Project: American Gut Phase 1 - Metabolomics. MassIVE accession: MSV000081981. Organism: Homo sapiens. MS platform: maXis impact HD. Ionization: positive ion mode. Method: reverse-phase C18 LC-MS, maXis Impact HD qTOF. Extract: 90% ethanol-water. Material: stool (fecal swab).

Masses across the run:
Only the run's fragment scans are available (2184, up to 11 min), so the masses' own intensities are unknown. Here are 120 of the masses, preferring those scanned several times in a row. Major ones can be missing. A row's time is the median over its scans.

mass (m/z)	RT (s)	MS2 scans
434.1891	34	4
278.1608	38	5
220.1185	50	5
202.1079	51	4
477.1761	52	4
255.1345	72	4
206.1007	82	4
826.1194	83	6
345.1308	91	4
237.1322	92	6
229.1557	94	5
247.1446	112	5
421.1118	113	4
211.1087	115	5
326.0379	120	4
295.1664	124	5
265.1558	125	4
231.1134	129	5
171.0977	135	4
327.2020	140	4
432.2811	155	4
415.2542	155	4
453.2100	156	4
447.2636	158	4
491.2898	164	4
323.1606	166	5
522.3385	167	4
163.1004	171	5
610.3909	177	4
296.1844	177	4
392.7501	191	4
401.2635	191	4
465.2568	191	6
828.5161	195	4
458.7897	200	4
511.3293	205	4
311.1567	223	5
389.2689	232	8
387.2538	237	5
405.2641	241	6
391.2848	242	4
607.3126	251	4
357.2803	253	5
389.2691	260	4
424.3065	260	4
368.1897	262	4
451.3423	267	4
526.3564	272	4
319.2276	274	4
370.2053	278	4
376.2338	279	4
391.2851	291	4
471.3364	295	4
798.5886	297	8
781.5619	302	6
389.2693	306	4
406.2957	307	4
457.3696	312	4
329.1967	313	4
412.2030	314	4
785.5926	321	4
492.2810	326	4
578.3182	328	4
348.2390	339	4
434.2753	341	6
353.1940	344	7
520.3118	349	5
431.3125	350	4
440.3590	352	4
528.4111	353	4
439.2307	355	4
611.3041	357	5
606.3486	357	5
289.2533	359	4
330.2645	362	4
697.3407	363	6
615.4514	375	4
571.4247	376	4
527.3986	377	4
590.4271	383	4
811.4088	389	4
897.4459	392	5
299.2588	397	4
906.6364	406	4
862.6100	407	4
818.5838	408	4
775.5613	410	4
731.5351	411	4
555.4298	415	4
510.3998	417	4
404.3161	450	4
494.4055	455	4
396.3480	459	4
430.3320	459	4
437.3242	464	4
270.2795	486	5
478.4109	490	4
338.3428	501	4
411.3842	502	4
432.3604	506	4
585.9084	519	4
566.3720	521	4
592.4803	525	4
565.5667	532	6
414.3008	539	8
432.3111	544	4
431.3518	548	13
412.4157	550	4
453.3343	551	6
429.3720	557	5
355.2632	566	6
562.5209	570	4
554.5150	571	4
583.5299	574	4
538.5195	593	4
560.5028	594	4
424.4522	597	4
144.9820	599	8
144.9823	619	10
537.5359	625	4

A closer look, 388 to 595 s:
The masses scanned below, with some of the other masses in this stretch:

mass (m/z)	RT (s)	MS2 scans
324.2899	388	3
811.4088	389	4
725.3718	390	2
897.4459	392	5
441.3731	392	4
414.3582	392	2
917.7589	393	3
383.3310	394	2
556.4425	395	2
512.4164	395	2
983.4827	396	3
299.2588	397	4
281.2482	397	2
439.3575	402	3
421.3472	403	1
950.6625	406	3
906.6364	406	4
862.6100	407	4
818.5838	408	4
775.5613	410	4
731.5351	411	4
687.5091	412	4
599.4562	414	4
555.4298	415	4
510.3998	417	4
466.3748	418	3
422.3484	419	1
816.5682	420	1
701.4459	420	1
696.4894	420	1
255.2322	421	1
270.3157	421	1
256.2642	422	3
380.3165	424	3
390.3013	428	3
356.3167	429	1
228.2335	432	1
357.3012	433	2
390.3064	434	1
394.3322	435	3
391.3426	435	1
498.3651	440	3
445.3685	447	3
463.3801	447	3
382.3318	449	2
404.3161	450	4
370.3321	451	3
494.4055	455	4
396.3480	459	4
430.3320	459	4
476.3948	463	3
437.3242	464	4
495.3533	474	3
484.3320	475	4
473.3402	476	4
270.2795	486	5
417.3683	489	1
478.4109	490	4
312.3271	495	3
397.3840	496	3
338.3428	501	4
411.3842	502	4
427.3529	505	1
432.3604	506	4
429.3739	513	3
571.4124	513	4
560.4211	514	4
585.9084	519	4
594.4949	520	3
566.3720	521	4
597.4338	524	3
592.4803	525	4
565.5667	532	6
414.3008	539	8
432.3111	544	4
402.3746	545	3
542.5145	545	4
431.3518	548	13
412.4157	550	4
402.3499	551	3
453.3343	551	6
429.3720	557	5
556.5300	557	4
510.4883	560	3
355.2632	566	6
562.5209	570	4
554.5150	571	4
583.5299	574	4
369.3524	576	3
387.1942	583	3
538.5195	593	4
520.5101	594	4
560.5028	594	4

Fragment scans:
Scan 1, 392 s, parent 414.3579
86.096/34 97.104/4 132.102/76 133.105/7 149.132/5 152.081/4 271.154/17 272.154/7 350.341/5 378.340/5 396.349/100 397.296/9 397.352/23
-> Composition C24H48NO4+; not identified further. Estimated probability 1.00.

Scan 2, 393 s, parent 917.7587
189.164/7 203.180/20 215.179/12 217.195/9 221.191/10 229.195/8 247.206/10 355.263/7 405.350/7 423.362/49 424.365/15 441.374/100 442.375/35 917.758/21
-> Composition C60H101O6+; not identified further. Estimated probability 0.97.

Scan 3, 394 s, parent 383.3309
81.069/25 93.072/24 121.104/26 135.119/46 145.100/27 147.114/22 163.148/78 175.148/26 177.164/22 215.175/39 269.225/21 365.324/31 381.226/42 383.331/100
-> Composition C27H43O+; not identified further.

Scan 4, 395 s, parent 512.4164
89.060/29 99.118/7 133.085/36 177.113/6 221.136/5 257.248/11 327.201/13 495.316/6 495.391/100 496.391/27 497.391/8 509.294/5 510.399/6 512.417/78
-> Tentative composition C26H58NO8+. A better scan would help confirm this. Estimated probability 0.77.
Possible structures for C26H54O8 [M+NH4]+ (probability): 28% Dodecylheptaglycol, CCCCCCCCCCCCOCCOCCOCCOCCOCCOCCOCCO; 72% something else

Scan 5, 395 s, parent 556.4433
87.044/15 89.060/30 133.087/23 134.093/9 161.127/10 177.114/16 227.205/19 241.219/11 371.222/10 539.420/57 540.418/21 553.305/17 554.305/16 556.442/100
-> Fragments: 133.087 C6H13O3+, 89.060 C4H9O2+, 87.044 C4H7O2+. Ion C28H62NO9+, likely [M+NH4]+ of C28H58O9; structure open.

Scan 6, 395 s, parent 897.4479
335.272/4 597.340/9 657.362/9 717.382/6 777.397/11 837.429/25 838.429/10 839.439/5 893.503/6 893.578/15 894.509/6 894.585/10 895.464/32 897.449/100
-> Tentative composition C43H70NaO18+. A better scan would help confirm this.

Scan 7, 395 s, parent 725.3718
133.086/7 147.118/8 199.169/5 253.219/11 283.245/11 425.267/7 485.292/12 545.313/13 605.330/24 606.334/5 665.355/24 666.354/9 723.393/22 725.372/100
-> Tentative composition C35H58NaO14+. A better scan would help confirm this.

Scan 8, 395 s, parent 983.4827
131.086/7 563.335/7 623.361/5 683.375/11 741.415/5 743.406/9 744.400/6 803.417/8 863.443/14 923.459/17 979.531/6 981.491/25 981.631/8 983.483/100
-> Tentative composition C47H76NaO20+. Estimated probability 0.81.

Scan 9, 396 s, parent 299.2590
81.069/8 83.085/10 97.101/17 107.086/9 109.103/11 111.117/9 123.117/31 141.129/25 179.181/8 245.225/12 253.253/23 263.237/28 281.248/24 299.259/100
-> Ion C18H35O3+, likely [M+H]+ of C18H34O3; structure open. Estimated probability 0.84.
Possible structures for C18H34O3 [M+H]+ (probability): 25% 10-Oxooctadecanoic acid, CCCCCCCCC(=O)CCCCCCCCC(=O)O; 5% FA 18:1+1O, CCCCCCCCC1OC1CCCCCCCC(=O)O; 70% something else

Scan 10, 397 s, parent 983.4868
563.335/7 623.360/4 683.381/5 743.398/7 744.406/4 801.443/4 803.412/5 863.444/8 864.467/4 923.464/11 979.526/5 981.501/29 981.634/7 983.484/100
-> Composition C47H76NaO20+; not identified further. A better scan would help confirm this. Estimated probability 0.91.

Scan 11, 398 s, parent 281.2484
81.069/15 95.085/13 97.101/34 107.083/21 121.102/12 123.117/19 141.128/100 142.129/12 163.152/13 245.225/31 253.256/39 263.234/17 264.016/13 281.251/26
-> Elutes with scan 9, and the two masses fit one molecule, C18H34O3, as [M+H]+ there and [M+H-H2O]+ here. So this ion is probably C18H33O2+.

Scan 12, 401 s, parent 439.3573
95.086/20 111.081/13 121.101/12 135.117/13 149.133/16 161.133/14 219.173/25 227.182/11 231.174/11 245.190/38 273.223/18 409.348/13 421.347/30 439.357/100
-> Assigned ions: 421.347 C30H45O+, 273.223 C19H29O+, 245.190 C17H25O+, 161.133 C12H17+, 149.133 C11H17+, 95.086 C7H11+. Composition C30H47O2+; not identified further. Estimated probability 1.00.

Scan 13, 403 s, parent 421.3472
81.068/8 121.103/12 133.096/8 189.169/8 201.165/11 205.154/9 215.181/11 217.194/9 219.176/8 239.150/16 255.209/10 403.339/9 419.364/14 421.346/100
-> Tentative composition C30H45O+. Another ion of the same compound would help confirm this.

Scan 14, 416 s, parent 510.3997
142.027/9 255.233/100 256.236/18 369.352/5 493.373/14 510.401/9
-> [M+NH4]+ of C26H52O8; a weak lead is CCCCCCCCCCCCCC(=O)OCCOCCOCCOCCOCCOCCO or something close to it. Estimated probability 0.60.

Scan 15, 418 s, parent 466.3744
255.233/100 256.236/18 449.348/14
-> [M+NH4]+ of C24H48O7; a weak lead is CCCCCCCCCCCCCC(=O)OCCOCCOCCOCCOCCO or something close to it. Estimated probability 0.67.

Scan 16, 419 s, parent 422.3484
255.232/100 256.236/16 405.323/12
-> Composition C22H48NO6+; not identified further. Some main peaks are unassigned, so the spectrum may be mixed.

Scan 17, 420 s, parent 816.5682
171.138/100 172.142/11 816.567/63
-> [M+NH4]+ of C40H78O15; a weak lead is CCCCCCCC(=O)OCCOCCOCCOCCOCCOCCOCCOCCOCCOCCOCCOCCOC(=O)CCCCCCC or something close to it. A better scan would help confirm this. Estimated probability 0.52.
Possible structures for C40H78O15 [M+NH4]+ (probability): 39% CCCCCCCC(=O)OCCOCCOCCOCCOCCOCCOCCOCCOCCOCCOCCOCCOC(=O)CCCCCCC; 10% CCCCCCCCCC(=O)OCCOCCOCCOCCOCCOCCOCCOCCOCCOCCOCCOCCOC(=O)CCCCC; 10% CCCCC(CC)C(=O)OCCOCCOCCOCCOCCOCCOCCOCCOCCOCCOCCOCCOC(=O)C(CC)CCCC; 8% CCCCCCCC(=O)OCCOCCOCCOCCOCCOCCOCCOCCOCCOCCOCCOCCOC(=O)C(CC)CCCC; 33% something else

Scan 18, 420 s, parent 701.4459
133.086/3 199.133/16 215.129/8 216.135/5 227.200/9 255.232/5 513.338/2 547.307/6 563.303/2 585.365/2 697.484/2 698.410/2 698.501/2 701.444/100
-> Ion C35H66NaO12+, likely [M+Na]+ of C35H66O12; structure open. Another ion of the same compound would help confirm this. Estimated probability 0.73.

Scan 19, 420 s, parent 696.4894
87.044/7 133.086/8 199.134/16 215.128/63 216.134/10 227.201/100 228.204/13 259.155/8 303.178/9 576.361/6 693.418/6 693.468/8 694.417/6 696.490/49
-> Comes out with scan 18, and the two masses fit one molecule, C35H66O12, as [M+Na]+ there and [M+NH4]+ here. The ion is then C35H70NO12+.
Possible structures for C35H66O12 [M+NH4]+ (probability): 16% CCCCCCCCCCCC(=O)OCCOCCOCCOCCOCCOCCOCCOC(=O)CCCCCCCC(=O)O (in silico); 84% something else

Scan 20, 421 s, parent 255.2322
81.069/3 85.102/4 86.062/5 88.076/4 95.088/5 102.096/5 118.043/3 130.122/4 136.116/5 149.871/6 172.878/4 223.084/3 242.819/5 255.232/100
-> Tentative composition C16H31O2+. A better scan would help confirm this.

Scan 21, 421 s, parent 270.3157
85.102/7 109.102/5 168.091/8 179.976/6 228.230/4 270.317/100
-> Composition C18H40N+; not identified further.

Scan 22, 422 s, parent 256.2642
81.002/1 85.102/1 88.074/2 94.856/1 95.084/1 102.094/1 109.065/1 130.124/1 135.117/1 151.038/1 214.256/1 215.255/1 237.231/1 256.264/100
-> Composition C16H34NO+; not identified further. A better scan would help confirm this.

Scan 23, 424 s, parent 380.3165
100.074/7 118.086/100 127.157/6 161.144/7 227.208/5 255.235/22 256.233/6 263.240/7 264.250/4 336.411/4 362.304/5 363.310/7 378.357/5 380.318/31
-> Tentatively the lipid FA 18:2 amide of valine (C23H41NO3, [M+H]+). Estimated probability 0.65.

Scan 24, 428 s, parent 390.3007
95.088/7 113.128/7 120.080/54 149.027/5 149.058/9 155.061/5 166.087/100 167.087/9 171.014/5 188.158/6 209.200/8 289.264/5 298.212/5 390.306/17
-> [M+H]+ of C24H39NO3; probably Phe-C15:0, CCCCCCCCCCCCCCC(=O)NC(Cc1ccccc1)C(=O)O or a near isomer. A better scan would help confirm this. Estimated probability 0.71.
Possible structures for C24H39NO3 [M+H]+ (probability): 19% Phe-C15:0, CCCCCCCCCCCCCCC(=O)NC(Cc1ccccc1)C(=O)O; 3% methyl 3-phenyl-2-(tetradecanoylamino)propanoate, CCCCCCCCCCCCCC(=O)NC(Cc1ccccc1)C(=O)OC; 78% something else

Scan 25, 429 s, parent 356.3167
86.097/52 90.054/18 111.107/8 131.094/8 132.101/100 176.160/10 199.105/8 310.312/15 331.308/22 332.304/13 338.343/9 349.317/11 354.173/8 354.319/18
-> Fragments: 90.054 C3H8NO2+, 86.097 C5H12N+. Ion C21H42NO3+, likely [M+H]+ of C21H41NO3; structure open.

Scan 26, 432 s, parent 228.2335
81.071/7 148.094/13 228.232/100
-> Tentative composition C14H30NO+. A better scan would help confirm this.

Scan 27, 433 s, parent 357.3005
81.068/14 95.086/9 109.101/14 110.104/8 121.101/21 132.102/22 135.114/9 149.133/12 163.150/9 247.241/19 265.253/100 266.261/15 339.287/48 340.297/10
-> Tentatively the lipid MG 18:1 (C21H40O4, [M+H]+). Estimated probability 0.58.

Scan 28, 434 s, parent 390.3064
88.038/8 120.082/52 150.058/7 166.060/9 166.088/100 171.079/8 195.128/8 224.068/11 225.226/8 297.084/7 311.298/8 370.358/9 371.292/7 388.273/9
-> By mass alone: 166.088 C9H12NO2+, 120.082 C8H10N+. Possible markers: 120.082 (phenylalanine immonium).

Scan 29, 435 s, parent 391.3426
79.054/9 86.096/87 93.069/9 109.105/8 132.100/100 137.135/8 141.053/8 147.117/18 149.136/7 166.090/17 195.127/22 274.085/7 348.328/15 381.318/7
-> By mass alone: 147.117 C11H15+, 93.069 C7H9+, 86.096 C5H12N+, 79.054 C6H7+. Possible markers: 86.096 (leucine or isoleucine immonium).

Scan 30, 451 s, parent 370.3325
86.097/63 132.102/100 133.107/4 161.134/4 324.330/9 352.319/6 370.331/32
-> Ion C22H44NO3+, likely [M+H]+ of C22H43NO3; structure open. Estimated probability 0.96.

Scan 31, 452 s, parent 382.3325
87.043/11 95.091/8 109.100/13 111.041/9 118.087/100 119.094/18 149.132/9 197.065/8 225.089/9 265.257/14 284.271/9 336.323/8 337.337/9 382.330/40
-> Ion C23H44NO3+, likely [M+H]+ of C23H43NO3; structure open. Estimated probability 0.95.

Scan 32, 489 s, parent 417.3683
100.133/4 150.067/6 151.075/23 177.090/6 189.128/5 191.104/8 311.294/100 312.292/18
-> Formula candidates: C23H49N2O4+, score 0.11.

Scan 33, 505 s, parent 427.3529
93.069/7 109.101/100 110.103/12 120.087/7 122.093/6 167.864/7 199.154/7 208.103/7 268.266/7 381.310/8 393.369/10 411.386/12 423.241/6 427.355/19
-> By mass alone: 109.101 C8H13+, 93.069 C7H9+.

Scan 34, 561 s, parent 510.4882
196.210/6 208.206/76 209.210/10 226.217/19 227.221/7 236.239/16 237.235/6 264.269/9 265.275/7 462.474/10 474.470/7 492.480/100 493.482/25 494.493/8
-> Assigned product ions: 492.480 C32H62NO2+, 236.239 C16H30N+, 226.217 C14H28NO+, 208.206 C14H26N+. Ion C32H64NO3+, likely [M+H]+ of C32H63NO3; structure open. Estimated probability 0.96.

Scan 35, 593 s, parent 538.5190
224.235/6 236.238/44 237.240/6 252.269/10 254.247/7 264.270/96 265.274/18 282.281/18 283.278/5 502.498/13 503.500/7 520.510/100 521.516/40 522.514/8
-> Assigned ions: 520.510 C34H66NO2+, 264.270 C18H34N+, 236.238 C16H30N+. Fragments are those of a ceramide. Mass fits Cer 34:1;O2, C34H67NO3, as [M+H]+.

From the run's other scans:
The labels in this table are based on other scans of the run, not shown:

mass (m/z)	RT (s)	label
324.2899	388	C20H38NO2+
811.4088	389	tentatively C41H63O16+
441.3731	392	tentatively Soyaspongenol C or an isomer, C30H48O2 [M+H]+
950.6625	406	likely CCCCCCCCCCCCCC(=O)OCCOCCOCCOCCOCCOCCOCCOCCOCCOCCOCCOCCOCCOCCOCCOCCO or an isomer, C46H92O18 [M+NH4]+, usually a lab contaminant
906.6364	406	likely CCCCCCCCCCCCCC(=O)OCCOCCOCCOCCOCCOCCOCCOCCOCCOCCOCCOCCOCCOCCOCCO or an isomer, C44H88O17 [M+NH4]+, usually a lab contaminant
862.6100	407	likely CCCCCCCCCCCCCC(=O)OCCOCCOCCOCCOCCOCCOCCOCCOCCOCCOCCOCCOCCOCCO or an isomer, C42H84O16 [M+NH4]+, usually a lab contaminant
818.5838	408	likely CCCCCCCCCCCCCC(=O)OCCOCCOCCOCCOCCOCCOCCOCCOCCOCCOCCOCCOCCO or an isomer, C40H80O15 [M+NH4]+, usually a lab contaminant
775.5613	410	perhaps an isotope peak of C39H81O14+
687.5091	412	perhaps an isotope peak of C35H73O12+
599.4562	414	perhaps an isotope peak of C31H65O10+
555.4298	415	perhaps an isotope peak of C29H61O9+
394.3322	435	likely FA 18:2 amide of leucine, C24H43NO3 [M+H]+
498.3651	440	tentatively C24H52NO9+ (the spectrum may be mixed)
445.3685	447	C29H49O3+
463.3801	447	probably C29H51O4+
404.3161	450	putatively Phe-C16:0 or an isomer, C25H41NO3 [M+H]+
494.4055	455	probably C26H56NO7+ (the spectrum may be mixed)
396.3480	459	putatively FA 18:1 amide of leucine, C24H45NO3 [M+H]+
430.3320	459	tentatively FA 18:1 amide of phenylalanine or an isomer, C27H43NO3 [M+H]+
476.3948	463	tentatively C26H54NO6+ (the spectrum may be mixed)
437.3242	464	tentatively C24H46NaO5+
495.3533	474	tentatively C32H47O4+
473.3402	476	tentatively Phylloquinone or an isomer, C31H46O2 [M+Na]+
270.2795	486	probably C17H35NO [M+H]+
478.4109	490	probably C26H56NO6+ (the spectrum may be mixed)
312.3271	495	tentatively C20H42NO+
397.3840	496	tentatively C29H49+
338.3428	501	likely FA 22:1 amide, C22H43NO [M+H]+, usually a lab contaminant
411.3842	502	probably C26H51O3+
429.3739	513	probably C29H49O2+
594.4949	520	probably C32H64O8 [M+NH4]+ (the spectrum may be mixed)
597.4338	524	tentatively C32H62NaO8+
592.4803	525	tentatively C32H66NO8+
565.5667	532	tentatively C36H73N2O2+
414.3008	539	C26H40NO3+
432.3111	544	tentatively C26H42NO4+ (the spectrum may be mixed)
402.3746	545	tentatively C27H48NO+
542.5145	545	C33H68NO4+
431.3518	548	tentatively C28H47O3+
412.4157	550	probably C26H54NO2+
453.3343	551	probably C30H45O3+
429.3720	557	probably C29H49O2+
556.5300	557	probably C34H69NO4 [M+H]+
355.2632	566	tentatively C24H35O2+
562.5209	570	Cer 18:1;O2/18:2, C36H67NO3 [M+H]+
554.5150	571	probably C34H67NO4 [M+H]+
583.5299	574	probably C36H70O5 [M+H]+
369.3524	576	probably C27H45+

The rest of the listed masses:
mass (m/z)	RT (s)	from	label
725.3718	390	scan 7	tentatively C35H58NaO14+
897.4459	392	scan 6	tentatively C43H70NaO18+
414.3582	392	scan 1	C24H48NO4+
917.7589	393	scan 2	C60H101O6+
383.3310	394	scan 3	probably C27H43O+
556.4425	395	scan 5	probably C28H58O9 [M+NH4]+
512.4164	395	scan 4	tentatively C26H58NO8+
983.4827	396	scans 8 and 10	tentatively C47H76NaO20+
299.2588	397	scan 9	probably C18H34O3 [M+H]+
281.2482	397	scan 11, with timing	probably [M+H-H2O]+ of the molecule that gives 299.2588 (C18H34O3)
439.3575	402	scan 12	C30H47O2+
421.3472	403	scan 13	tentatively C30H45O+
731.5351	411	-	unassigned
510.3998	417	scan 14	tentatively CCCCCCCCCCCCCC(=O)OCCOCCOCCOCCOCCOCCO or an isomer, C26H52O8 [M+NH4]+, usually a lab contaminant
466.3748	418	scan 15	tentatively CCCCCCCCCCCCCC(=O)OCCOCCOCCOCCOCCO or an isomer, C24H48O7 [M+NH4]+, usually a lab contaminant
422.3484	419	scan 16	probably C22H48NO6+ (the spectrum may be mixed)
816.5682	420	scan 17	tentatively CCCCCCCC(=O)OCCOCCOCCOCCOCCOCCOCCOCCOCCOCCOCCOCCOC(=O)CCCCCCC or an isomer, C40H78O15 [M+NH4]+, usually a lab contaminant
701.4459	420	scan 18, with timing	probably [M+Na]+ of the molecule that gives 696.4894 (C35H66O12)
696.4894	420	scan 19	probably C35H66O12 [M+NH4]+
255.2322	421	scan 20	tentatively C16H31O2+
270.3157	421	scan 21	probably C18H40N+
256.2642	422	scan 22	probably C16H34NO+
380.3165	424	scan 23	tentatively FA 18:2 amide of valine, C23H41NO3 [M+H]+
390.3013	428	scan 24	likely Phe-C15:0 or an isomer, C24H39NO3 [M+H]+
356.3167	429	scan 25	probably C21H41NO3 [M+H]+
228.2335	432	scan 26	tentatively C14H30NO+
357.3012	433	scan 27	tentatively MG 18:1, C21H40O4 [M+H]+
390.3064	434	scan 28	unassigned
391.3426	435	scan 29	unassigned
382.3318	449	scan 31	probably C23H43NO3 [M+H]+
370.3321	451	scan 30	probably C22H43NO3 [M+H]+
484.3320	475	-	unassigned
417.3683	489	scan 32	unassigned
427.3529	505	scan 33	unassigned
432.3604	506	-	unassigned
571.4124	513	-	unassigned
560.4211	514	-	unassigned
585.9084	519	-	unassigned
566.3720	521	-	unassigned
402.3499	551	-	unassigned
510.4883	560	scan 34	probably C32H63NO3 [M+H]+
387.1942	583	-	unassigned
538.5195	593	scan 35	Cer 34:1;O2, C34H67NO3 [M+H]+
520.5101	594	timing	probably [M+H-H2O]+ of the molecule that gives 538.5195 (Cer 34:1;O2)
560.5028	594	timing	probably [M+Na]+ of the molecule that gives 538.5195 (Cer 34:1;O2)

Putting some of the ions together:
- At 397 s, 2 masses probably come from one molecule, C18H34O3: 299.2588 [M+H]+ and 281.2482 [M+H-H2O]+.
- At 420 s, 2 masses probably come from one molecule, C35H66O12: 696.4894 [M+NH4]+ and 701.4459 [M+Na]+.
- At 593 s, 3 masses probably come from one molecule, Cer 34:1;O2 (C34H67NO3): 538.5195 [M+H]+, 560.5028 [M+Na]+ and 520.5101 [M+H-H2O]+.